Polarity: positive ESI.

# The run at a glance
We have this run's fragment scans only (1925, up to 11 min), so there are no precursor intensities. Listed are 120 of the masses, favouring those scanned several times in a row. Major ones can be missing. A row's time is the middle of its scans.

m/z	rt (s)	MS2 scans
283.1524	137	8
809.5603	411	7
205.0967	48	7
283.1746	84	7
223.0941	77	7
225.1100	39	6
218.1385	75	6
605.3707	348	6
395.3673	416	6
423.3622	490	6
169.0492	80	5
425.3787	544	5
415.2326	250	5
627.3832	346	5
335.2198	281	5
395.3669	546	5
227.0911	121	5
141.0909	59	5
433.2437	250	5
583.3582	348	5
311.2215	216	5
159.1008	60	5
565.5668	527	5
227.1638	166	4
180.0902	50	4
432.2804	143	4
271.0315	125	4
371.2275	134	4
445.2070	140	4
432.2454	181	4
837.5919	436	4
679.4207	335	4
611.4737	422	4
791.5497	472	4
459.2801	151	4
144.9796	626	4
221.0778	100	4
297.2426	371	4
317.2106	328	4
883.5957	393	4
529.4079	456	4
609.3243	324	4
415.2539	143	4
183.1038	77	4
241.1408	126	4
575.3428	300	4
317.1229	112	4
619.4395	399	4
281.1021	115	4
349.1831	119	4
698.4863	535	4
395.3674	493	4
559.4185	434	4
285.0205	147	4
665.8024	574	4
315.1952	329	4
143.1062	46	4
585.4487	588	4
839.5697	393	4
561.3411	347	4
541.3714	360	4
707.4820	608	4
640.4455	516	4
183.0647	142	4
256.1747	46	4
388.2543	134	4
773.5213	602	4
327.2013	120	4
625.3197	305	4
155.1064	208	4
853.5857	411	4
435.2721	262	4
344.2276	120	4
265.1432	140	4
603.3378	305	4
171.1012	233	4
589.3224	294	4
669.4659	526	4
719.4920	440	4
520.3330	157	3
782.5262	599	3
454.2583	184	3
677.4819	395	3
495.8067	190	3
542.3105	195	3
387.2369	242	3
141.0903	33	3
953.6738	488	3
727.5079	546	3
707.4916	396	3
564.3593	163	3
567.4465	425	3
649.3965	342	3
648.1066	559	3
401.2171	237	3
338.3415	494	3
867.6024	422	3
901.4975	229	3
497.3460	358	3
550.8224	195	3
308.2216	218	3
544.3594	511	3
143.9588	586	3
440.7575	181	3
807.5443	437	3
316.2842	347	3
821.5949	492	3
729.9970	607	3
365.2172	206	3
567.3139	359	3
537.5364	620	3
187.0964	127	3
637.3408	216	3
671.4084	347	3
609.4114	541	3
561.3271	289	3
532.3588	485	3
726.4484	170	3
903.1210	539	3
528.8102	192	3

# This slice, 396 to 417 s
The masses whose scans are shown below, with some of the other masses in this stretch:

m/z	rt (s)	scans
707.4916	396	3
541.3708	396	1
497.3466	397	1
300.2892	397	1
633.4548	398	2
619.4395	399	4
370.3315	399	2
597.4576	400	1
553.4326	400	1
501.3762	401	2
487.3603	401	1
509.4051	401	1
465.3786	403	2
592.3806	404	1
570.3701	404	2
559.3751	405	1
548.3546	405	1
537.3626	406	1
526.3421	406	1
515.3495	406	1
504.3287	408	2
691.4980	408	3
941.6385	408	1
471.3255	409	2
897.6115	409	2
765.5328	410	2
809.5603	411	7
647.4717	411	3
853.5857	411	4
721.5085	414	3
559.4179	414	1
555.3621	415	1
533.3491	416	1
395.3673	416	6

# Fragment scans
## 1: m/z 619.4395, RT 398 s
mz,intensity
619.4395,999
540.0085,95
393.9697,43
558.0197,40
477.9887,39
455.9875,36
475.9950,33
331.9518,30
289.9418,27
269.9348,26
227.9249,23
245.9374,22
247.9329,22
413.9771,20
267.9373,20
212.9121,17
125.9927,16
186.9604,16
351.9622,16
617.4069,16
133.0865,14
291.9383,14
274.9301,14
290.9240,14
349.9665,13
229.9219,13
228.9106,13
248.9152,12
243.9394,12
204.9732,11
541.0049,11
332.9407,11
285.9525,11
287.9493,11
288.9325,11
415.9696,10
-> The ion is C31H64NaO10+. Another ion of the same compound would help confirm this.

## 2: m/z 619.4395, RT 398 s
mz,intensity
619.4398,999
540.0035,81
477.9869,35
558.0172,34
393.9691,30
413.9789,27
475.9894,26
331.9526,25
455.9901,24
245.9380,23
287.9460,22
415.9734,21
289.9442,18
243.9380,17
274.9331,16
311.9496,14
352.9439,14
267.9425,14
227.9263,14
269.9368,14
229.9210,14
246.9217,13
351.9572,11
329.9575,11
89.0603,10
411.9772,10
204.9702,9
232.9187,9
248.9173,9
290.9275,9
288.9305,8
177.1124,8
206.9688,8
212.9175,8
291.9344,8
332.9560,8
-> The ion is C31H64NaO10+. Another ion of the same compound would help confirm this.

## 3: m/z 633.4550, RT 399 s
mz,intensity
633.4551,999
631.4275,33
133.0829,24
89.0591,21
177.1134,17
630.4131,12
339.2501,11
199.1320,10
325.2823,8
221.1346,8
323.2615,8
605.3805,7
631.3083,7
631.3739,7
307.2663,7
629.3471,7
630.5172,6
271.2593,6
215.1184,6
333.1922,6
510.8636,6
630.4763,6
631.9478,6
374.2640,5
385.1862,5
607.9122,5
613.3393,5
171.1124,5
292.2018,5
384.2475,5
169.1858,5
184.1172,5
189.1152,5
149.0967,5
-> Low-mass fragments fit 171.1124 C8H15N2O2+, 89.0591 C4H9O2+. Often a marker: 89.0591 (polyethylene glycol unit); isomers are possible. Formula: undetermined. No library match.

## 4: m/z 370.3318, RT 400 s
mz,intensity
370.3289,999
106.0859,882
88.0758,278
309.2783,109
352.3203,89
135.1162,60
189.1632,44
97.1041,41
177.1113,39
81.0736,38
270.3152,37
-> Probably FA 18:1 amide of diethanolamine, C22H43NO3, as [M+H]+.
Peak assignments: 370.3289 precursor; 352.3203 C22H42NO2+ loss of H2O; 309.2783 C20H37O2+ loss of C2H7NO; 270.3152 C18H40N+; 189.1632 C14H21+; 135.1162 C10H15+; 106.0859 C4H12NO2+; 88.0758 C4H10NO+

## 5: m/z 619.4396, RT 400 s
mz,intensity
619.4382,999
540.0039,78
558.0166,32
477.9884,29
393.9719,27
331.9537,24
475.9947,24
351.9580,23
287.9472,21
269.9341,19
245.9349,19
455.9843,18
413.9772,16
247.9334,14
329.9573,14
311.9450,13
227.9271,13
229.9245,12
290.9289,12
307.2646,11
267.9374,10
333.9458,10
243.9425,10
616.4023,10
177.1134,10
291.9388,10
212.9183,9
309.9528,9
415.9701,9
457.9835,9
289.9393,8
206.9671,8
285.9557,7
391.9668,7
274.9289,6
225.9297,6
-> The ion is C31H64NaO10+. Another ion of the same compound would help confirm this.

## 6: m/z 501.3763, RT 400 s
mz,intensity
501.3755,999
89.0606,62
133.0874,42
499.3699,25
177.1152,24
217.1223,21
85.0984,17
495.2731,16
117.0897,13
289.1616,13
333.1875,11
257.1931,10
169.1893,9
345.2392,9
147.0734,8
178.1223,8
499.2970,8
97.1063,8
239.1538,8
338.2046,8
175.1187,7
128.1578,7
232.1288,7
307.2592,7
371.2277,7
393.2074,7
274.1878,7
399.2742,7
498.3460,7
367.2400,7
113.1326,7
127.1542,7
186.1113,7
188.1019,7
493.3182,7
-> Best ion formula, uncertain: C26H54NaO7+. A better scan would help confirm this.

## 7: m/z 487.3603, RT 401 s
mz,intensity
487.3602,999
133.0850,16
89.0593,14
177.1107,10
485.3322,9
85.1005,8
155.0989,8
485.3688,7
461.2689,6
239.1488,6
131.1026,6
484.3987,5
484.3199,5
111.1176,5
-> [M+Na]+ of C25H52O7; a weak lead is CCCCCCCCCCCCCOCCOCCOCCOCCOCCOCCO or something close to it. A better scan would help confirm this.
Peak assignments: 487.3602 precursor; 239.1488 C10H23O6+; 85.1005 C6H13+

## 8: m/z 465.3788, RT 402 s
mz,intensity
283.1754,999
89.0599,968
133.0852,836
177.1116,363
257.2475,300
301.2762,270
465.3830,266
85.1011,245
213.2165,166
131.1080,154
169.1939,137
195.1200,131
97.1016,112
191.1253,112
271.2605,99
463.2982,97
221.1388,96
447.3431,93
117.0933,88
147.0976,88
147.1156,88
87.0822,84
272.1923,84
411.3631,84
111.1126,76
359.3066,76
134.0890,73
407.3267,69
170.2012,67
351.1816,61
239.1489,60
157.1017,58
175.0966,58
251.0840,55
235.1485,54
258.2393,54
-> Elutes with scan 7, and the two masses fit one molecule, C25H52O7, as [M+Na]+ there and [M+H]+ here. That would make the ion C25H53O7+.
Peak assignments: 283.1754 C12H27O7+; 257.2475 C16H33O2+; 239.1489 C10H23O6+; 175.0966 C8H15O4+; 169.1939 C12H25+; 157.1017 C12H13+; 147.1156 C11H15+; 97.1016 C7H13+; 85.1011 C6H13+
Chance of each structure for C25H52O7 [M+H]+: 0.38 CCCCCCCCCCCCCOCCOCCOCCOCCOCCOCCO; 0.04 CCCCCCC(CCCCC)COCCOCCOCCOCCOCCOCCO; 0.04 CCCCCCCC(CCCCC)OCCOCCOCCOCCOCCOCCO; 0.54 other

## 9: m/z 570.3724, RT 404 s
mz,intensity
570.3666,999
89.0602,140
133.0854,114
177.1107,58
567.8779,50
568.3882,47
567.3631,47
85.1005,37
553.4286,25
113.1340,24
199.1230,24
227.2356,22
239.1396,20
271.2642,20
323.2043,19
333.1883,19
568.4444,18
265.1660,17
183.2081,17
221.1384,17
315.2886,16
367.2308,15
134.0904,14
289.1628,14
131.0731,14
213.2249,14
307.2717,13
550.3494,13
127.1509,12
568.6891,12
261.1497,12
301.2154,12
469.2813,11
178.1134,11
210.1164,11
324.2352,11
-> Low-mass fragments fit 133.0854 C6H13O3+, 89.0602 C4H9O2+, 85.1005 C6H13+. Often a marker: 133.0854 (polyethylene glycol unit), 89.0602 (polyethylene glycol unit); isomers are possible. Formula: undetermined. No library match.

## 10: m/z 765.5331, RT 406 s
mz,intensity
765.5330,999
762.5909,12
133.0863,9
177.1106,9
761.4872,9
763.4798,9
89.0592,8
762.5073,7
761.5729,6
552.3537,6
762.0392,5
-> Best ion formula, uncertain: C38H78NaO13+. Another ion of the same compound would help confirm this.

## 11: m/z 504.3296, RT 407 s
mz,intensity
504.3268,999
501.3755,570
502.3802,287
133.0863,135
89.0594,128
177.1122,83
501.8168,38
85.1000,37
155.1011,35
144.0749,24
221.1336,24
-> Low-mass fragments fit 133.0863 C6H13O3+, 89.0594 C4H9O2+. Often a marker: 133.0863 (polyethylene glycol unit), 89.0594 (polyethylene glycol unit); isomers are possible. Formula: undetermined. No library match.

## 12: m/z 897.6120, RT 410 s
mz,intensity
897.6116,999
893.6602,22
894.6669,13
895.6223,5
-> Best ion formula, uncertain: C44H90NaO16+. Another ion of the same compound would help confirm this.

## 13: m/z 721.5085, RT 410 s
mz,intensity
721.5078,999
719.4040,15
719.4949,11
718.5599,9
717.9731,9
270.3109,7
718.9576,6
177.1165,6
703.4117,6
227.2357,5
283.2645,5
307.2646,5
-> Best ion formula, uncertain: C36H74NaO12+. Another ion of the same compound would help confirm this.

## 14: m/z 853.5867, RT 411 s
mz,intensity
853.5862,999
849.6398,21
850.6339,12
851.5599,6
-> Best ion formula, uncertain: C42H86NaO15+. Another ion of the same compound would help confirm this.

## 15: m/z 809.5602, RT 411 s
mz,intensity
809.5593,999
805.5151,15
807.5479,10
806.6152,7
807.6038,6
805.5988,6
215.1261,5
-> Best ion formula, uncertain: C43H83KN2O7P+. Another ion of the same compound would help confirm this.

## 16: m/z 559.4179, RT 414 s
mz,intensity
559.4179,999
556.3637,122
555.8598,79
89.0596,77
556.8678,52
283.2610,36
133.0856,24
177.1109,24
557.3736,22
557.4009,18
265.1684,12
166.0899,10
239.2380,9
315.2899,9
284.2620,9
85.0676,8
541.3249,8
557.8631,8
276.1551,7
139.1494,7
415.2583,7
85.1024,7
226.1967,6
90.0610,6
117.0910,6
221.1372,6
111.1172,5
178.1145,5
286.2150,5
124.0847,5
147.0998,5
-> Low-mass fragments fit 133.0856 C6H13O3+, 89.0596 C4H9O2+. Often a marker: 133.0856 (polyethylene glycol unit), 89.0596 (polyethylene glycol unit); isomers are possible. Formula: undetermined. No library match.

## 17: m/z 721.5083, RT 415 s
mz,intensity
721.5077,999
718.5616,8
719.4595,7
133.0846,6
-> Best ion formula, uncertain: C36H74NaO12+. Another ion of the same compound would help confirm this.

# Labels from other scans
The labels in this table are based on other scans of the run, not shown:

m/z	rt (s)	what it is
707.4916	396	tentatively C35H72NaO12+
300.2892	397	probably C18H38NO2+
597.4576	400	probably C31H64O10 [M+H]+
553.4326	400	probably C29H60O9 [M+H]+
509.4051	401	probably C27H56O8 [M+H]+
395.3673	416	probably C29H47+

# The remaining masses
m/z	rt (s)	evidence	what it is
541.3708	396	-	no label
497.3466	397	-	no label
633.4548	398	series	likely an ethoxylated polymer, one of a series with steps of C2H4O
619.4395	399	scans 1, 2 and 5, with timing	probably [M+Na]+ of the molecule that gives 597.4576 (C31H64O10)
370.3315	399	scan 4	likely FA 18:1 amide of diethanolamine, C22H43NO3 [M+H]+, usually a lab contaminant
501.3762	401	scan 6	tentatively C26H54NaO7+
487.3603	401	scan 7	tentatively CCCCCCCCCCCCCOCCOCCOCCOCCOCCOCCO or an isomer, C25H52O7 [M+Na]+, usually a lab contaminant
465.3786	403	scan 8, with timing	probably [M+H]+ of the molecule that gives 487.3603 (tentatively CCCCCCCCCCCCCOCCOCCOCCOCCOCCOCCO or an isomer), usually a lab contaminant
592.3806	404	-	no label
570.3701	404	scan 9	no label
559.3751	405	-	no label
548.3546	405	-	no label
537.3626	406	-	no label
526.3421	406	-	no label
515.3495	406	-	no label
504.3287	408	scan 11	no label
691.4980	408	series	likely an ethoxylated polymer, one of a series with steps of C2H4O
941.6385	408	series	likely an ethoxylated polymer, one of a series with steps of C2H4O
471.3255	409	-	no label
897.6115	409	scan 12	tentatively C44H90NaO16+, in a PEG-type series, so probably a contaminant
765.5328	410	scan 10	tentatively C38H78NaO13+, in a PEG-type series, so probably a contaminant
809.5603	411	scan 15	tentatively C43H83KN2O7P+
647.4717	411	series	likely an ethoxylated polymer, one of a series with steps of C2H4O
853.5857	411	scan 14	tentatively C42H86NaO15+, in a PEG-type series, so probably a contaminant
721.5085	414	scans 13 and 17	tentatively C36H74NaO12+, in a PEG-type series, so probably a contaminant
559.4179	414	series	likely an ethoxylated polymer, one of a series with steps of C2H4O
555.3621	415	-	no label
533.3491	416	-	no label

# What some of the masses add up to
- At 400 s, 2 masses probably come from one molecule, C31H64O10: 597.4576 [M+H]+ and 619.4395 [M+Na]+.
- At 401 s, 2 masses probably come from one molecule, tentatively CCCCCCCCCCCCCOCCOCCOCCOCCOCCOCCO or an isomer (C25H52O7), usually a lab contaminant: 487.3603 [M+Na]+ and 465.3786 [M+H]+.